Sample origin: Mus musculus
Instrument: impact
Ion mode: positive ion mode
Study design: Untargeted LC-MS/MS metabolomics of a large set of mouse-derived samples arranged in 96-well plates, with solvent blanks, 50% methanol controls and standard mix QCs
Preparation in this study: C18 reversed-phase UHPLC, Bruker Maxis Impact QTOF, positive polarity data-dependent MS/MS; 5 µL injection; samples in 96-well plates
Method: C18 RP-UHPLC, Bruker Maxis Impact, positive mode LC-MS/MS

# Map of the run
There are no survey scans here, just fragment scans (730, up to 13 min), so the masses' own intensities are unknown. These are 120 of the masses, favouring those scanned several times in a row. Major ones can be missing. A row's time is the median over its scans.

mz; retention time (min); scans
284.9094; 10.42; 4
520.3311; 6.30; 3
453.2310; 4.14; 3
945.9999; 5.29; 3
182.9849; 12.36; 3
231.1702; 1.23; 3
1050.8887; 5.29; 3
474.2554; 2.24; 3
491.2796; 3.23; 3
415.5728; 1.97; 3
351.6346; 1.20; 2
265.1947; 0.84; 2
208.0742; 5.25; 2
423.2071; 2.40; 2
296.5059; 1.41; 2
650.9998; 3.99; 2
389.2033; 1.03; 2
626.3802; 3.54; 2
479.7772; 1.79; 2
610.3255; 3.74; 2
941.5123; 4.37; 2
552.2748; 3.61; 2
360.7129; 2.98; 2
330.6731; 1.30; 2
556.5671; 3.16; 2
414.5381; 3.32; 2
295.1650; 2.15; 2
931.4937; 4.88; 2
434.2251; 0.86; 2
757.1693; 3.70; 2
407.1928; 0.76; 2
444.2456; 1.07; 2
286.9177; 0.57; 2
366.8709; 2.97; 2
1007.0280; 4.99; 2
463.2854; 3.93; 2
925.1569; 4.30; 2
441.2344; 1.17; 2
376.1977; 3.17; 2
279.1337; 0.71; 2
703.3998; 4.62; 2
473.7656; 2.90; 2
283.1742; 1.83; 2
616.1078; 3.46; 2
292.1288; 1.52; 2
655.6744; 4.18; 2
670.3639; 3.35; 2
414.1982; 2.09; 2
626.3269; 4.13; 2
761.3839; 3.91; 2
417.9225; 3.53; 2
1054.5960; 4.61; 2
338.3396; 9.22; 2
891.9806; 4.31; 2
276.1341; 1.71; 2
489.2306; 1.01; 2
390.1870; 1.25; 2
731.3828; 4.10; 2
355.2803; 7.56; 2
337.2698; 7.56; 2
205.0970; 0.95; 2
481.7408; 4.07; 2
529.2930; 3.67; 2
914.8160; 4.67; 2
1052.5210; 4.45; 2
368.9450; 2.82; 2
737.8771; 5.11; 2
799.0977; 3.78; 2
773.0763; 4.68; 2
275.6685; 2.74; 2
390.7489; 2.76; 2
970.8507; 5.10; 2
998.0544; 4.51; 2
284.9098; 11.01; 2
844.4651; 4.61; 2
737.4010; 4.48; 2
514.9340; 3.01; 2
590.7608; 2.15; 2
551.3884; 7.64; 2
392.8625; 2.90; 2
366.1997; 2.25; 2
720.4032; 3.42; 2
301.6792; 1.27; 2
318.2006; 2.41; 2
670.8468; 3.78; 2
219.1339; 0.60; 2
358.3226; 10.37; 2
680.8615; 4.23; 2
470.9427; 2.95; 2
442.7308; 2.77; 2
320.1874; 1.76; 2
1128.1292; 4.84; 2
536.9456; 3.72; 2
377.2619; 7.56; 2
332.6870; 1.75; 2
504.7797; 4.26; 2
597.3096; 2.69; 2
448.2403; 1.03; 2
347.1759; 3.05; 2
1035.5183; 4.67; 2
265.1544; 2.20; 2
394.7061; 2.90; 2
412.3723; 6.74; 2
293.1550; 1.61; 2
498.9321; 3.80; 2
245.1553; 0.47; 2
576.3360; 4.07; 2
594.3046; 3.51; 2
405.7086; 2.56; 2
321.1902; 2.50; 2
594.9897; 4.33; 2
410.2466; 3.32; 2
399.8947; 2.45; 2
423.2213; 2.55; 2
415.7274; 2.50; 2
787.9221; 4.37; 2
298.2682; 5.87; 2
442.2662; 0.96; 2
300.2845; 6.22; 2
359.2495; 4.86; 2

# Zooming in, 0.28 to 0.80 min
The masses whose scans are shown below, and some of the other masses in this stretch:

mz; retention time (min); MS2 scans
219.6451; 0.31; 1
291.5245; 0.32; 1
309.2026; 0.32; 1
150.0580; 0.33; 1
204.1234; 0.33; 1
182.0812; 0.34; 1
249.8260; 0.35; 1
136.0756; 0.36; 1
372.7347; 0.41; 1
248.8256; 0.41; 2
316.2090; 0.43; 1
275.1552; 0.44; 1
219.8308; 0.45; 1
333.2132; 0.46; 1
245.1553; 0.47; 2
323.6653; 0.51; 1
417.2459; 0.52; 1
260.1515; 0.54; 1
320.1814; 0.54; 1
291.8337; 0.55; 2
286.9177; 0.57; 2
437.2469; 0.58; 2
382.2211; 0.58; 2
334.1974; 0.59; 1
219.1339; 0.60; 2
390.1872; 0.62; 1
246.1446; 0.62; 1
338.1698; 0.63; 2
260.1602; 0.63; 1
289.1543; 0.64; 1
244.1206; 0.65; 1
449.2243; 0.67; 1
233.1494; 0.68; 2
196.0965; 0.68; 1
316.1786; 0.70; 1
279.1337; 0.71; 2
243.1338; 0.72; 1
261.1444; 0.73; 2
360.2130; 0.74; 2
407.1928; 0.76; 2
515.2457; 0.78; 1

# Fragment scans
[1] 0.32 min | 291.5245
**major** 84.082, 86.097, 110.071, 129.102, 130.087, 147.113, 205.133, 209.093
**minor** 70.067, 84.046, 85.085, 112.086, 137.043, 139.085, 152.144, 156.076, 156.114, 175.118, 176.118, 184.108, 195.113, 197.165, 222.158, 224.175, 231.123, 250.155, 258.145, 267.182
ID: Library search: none. No formula scored well.

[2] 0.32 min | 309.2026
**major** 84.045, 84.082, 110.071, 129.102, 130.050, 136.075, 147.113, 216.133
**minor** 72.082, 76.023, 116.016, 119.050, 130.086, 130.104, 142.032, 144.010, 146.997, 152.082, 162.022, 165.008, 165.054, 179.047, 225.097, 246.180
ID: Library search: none. No formula scored well. Small ions: 152.082 C7H10N3O+, 147.113 C6H15N2O2+, 110.071 C5H8N3+. Commonly read as 110.071 (histidine immonium), though other structures fit.

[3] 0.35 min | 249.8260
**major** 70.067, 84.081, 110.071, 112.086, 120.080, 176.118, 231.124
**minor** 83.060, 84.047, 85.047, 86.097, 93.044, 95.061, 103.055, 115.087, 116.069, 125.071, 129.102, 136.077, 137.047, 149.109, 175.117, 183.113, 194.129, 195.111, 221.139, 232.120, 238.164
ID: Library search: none. No formula scored well.

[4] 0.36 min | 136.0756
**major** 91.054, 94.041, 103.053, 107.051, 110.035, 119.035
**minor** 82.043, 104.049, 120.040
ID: Composition C8H10NO+; not identified further. A better scan would help confirm this.

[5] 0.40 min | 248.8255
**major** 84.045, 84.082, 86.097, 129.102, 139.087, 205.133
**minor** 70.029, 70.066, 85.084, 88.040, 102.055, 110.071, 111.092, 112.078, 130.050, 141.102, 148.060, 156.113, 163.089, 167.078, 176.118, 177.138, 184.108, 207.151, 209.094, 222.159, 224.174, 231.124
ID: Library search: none. No formula scored well.

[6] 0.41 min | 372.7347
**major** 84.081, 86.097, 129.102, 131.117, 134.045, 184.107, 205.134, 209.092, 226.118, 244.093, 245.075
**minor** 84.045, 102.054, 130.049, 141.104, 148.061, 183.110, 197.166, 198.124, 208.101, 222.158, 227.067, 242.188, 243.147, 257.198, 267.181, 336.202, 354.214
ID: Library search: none. No formula scored well. Small ions: 148.061 C5H10NO4+, 131.117 C6H15N2O+.

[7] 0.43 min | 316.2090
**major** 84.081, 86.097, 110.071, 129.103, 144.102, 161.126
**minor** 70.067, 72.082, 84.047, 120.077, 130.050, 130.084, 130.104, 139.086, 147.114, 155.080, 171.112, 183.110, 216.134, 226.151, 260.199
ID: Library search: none. No formula scored well. Small ions: 86.097 C5H12N+, 84.081 C5H10N+. Commonly read as 86.097 (leucine or isoleucine immonium), 84.081 (lysine or pipecolate immonium), though other structures fit.

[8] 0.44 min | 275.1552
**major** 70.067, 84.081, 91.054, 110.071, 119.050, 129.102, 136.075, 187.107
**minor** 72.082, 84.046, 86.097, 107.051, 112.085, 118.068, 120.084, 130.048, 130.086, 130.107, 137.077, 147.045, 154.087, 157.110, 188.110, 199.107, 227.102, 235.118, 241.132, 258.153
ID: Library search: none. No formula scored well. Small ions: 130.086 C6H12NO2+, 110.071 C5H8N3+, 91.054 C7H7+, 84.081 C5H10N+. Commonly read as 110.071 (histidine immonium), 91.054 (benzyl or tropylium), 84.081 (lysine or pipecolate immonium), though other structures fit.

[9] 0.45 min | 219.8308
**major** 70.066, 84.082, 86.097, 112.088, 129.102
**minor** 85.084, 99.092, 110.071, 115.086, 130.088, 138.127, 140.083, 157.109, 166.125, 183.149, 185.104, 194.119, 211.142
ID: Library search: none. No formula scored well.

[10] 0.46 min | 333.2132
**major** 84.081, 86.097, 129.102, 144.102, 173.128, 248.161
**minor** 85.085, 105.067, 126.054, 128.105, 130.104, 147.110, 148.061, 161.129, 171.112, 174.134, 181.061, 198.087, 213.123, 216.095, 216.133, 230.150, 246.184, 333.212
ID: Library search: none. No formula scored well. Small ions: 173.128 C8H17N2O2+, 171.112 C8H15N2O2+, 144.102 C7H14NO2+.

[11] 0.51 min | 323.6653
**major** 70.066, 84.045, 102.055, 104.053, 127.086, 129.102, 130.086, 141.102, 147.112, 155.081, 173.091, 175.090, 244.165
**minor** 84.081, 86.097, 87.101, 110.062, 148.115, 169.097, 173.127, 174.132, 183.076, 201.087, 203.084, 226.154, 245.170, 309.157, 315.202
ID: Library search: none. No formula scored well. Small ions: 102.055 C4H8NO2+.

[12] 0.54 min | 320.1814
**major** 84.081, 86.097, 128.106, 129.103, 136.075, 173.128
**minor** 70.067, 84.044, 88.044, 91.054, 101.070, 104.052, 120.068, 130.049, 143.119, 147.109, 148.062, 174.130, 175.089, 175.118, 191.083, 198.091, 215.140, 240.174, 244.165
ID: Tentative composition C13H26N3O6+.
Ranked candidates for C13H25N3O6 [M+H]+: Ser-Leu-Thr, CC(C)CC(NC(=O)C(N)CO)C(=O)NC(C(=O)O)C(C)O, p=0.14; Ser-Ile-Thr, CCC(C)C(NC(=O)C(N)CO)C(=O)NC(C(=O)O)C(C)O, p=0.07; something else, p=0.79
Peak assignments: m/z 244.165 C11H22N3O3+ loss of C2H4O3; m/z 173.128 C8H17N2O2+ loss of C5H9NO4; m/z 136.075 C8H10NO+; m/z 130.049 C5H8NO3+ loss of C8H18N2O3; m/z 128.106 C7H14NO+ loss of C6H12N2O5; m/z 101.070 C4H9N2O+; m/z 91.054 C7H7+; m/z 84.081 C5H10N+; m/z 84.044 C4H6NO+

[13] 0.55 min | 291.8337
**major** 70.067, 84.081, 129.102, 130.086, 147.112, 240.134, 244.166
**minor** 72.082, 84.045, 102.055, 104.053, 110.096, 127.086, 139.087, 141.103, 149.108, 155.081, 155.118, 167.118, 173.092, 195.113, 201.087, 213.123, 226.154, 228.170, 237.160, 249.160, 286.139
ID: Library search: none. No formula scored well.

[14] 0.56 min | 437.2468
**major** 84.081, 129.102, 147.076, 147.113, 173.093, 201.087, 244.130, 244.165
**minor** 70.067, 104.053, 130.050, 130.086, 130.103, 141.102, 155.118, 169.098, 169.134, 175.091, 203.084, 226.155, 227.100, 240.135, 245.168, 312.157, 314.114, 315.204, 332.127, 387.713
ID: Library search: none. No formula scored well. Small ions: 169.134 C9H17N2O+, 155.118 C8H15N2O+, 147.076 C5H11N2O3+, 141.102 C7H13N2O+, 130.086 C6H12NO2+, 130.050 C5H8NO3+, 84.081 C5H10N+. Commonly read as 84.081 (lysine or pipecolate immonium), though other structures fit.

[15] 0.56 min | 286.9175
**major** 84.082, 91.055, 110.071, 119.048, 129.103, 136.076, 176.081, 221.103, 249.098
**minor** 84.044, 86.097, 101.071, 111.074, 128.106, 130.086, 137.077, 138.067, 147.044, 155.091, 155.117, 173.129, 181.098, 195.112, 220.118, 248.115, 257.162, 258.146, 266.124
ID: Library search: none. No formula scored well. Small ions: 86.097 C5H12N+, 84.044 C4H6NO+.

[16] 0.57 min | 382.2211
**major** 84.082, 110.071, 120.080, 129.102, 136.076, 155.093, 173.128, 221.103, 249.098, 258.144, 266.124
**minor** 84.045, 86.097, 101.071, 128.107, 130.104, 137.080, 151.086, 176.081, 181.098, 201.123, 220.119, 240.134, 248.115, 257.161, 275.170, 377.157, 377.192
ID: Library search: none. No formula scored well. Small ions: 173.128 C8H17N2O2+, 155.093 C6H11N4O+, 151.086 C8H11N2O+, 136.076 C8H10NO+, 128.107 C7H14NO+, 110.071 C5H8N3+, 101.071 C4H9N2O+. Commonly read as 136.076 (tyrosine immonium), 110.071 (histidine immonium), though other structures fit.

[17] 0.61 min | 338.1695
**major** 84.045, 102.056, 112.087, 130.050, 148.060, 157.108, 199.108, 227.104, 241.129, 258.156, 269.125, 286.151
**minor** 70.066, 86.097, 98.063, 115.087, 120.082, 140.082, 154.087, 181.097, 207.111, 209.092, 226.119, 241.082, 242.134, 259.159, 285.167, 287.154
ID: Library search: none. No formula scored well. Small ions: 157.108 C6H13N4O+, 148.060 C5H10NO4+, 140.082 C6H10N3O+, 130.050 C5H8NO3+, 112.087 C5H10N3+, 86.097 C5H12N+.

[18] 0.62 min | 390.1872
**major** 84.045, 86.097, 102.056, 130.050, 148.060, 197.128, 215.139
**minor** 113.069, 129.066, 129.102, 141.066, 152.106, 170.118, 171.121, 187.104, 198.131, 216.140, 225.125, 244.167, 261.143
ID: Tentatively Glu-Leu-Glu, CC(C)CC(NC(=O)C(N)CCC(=O)O)C(=O)NC(CCC(=O)O)C(=O)O or a related isomer (C16H27N3O8, [M+H]+).
Peak assignments: m/z 261.143 C11H21N2O5+ loss of C5H7NO3; m/z 215.139 C10H19N2O3+ loss of C6H9NO5; m/z 197.128 C10H17N2O2+ loss of C6H11NO6; m/z 170.118 C9H16NO2+; m/z 152.106 C9H14NO+; m/z 148.060 C5H10NO4+; m/z 141.066 C6H9N2O2+; m/z 130.050 C5H8NO3+; m/z 129.066 C5H9N2O2+; m/z 102.056 C4H8NO2+; m/z 86.097 C5H12N+; m/z 84.045 C4H6NO+

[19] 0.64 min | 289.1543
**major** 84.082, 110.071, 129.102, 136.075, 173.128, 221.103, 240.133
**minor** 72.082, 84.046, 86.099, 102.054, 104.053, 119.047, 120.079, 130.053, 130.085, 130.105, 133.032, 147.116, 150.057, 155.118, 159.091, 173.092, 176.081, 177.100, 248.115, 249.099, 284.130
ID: Tentative composition C16H21N2O3+. The call may need more than this one scan.

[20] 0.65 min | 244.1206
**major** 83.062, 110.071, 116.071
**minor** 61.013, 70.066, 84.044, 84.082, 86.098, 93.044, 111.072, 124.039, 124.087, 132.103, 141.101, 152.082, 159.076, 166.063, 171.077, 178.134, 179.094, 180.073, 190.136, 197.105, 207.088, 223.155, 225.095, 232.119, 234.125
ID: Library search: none. No formula scored well. Small ions: 152.082 C7H10N3O+, 124.087 C6H10N3+, 110.071 C5H8N3+, 84.044 C4H6NO+. Commonly read as 110.071 (histidine immonium), though other structures fit.

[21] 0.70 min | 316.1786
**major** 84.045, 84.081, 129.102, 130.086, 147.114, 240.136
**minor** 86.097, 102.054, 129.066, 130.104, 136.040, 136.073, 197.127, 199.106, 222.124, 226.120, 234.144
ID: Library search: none. No formula scored well. Small ions: 130.086 C6H12NO2+, 102.054 C4H8NO2+, 86.097 C5H12N+, 84.045 C4H6NO+. Commonly read as 84.045 (glutamate or glutamine fragment), though other structures fit.

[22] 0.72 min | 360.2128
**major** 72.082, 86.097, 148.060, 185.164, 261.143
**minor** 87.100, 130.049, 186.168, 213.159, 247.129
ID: Likely formula C16H29N3O6 ([M+H]+, ion C16H30N3O6+).
Ranked candidates for C16H29N3O6 [M+H]+: Leu-Val-Glu, CC(C)CC(N)C(=O)NC(C(=O)NC(CCC(=O)O)C(=O)O)C(C)C, p=0.18; Ile-Val-Glu, CCC(C)C(N)C(=O)NC(C(=O)NC(CCC(=O)O)C(=O)O)C(C)C, p=0.09; Val-Leu-Glu, CC(C)CC(NC(=O)C(N)C(C)C)C(=O)NC(CCC(=O)O)C(=O)O, p=0.04; something else, p=0.69
Peak assignments: m/z 261.143 C11H21N2O5+ loss of C5H9NO; m/z 247.129 C10H19N2O5+ loss of C6H11NO; m/z 213.159 C11H21N2O2+ loss of C5H9NO4; m/z 185.164 C10H21N2O+ loss of C6H9NO5; m/z 148.060 C5H10NO4+; m/z 130.049 C5H8NO3+; m/z 86.097 C5H12N+

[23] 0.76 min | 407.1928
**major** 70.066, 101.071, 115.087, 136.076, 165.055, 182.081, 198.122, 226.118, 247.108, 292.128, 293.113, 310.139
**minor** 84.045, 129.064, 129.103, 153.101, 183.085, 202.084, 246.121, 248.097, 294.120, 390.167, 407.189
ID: [M+H]+ of C19H26N4O6; probably Pro-Gln-Tyr, NC(=O)CCC(NC(=O)C1CCCN1)C(=O)NC(Cc1ccc(O)cc1)C(=O)O or a near isomer. Class: Polypeptides.
Peak assignments: m/z 407.189 C19H27N4O6+ precursor; m/z 390.167 C19H24N3O6+ loss of NH3; m/z 310.139 C14H20N3O5+ loss of C5H7NO; m/z 293.113 C14H17N2O5+ loss of C5H10N2O; m/z 292.128 C14H18N3O4+ loss of C5H9NO2; m/z 247.108 C13H15N2O3+ loss of C6H12N2O3; m/z 226.118 C10H16N3O3+ loss of C9H11NO3; m/z 198.122 C9H16N3O2+; m/z 182.081 C9H12NO3+; m/z 165.055 C9H9O3+; m/z 153.101 C8H13N2O+; m/z 136.076 C8H10NO+; m/z 115.087 C5H11N2O+; m/z 101.071 C4H9N2O+; m/z 84.045 C4H6NO+

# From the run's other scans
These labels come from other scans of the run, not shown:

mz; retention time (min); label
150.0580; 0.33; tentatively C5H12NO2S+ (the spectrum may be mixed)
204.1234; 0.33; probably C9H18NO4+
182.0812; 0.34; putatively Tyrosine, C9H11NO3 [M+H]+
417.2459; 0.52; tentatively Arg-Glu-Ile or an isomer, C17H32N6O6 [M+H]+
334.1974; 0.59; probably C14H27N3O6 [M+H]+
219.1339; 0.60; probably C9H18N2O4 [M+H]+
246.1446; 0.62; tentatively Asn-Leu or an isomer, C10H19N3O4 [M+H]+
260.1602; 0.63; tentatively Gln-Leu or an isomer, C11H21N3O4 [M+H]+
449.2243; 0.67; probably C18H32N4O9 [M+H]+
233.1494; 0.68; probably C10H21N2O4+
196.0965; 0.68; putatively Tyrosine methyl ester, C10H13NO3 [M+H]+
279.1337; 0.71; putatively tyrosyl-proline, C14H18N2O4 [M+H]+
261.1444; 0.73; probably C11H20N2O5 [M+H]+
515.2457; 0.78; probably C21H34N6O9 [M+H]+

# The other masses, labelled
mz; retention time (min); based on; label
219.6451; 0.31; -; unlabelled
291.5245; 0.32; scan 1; unlabelled
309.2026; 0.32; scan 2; unlabelled
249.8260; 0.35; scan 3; unlabelled
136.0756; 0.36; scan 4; probably C8H10NO+
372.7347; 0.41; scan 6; unlabelled
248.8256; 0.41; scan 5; unlabelled
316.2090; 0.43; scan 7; unlabelled
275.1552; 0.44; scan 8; unlabelled
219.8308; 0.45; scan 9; unlabelled
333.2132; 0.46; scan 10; unlabelled
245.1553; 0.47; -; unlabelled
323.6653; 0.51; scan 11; unlabelled
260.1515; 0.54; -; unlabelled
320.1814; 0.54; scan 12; tentatively C13H26N3O6+
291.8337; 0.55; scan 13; unlabelled
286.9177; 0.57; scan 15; unlabelled
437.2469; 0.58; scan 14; unlabelled
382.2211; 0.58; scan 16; unlabelled
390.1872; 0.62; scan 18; tentatively Glu-Leu-Glu or an isomer, C16H27N3O8 [M+H]+
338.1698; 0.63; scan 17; unlabelled
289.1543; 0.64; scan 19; tentatively C16H21N2O3+
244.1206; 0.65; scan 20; unlabelled
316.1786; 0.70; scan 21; unlabelled
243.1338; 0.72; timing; probably [M+H-NH3]+ of the molecule that gives 260.1602 (tentatively Gln-Leu or an isomer)
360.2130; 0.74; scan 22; probably C16H29N3O6 [M+H]+
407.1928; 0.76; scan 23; likely Pro-Gln-Tyr or an isomer, C19H26N4O6 [M+H]+

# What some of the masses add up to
- At 0.63 min, 2 masses probably come from one molecule, tentatively Gln-Leu or an isomer (C11H21N3O4): 260.1602 [M+H]+ and 243.1338 [M+H-NH3]+.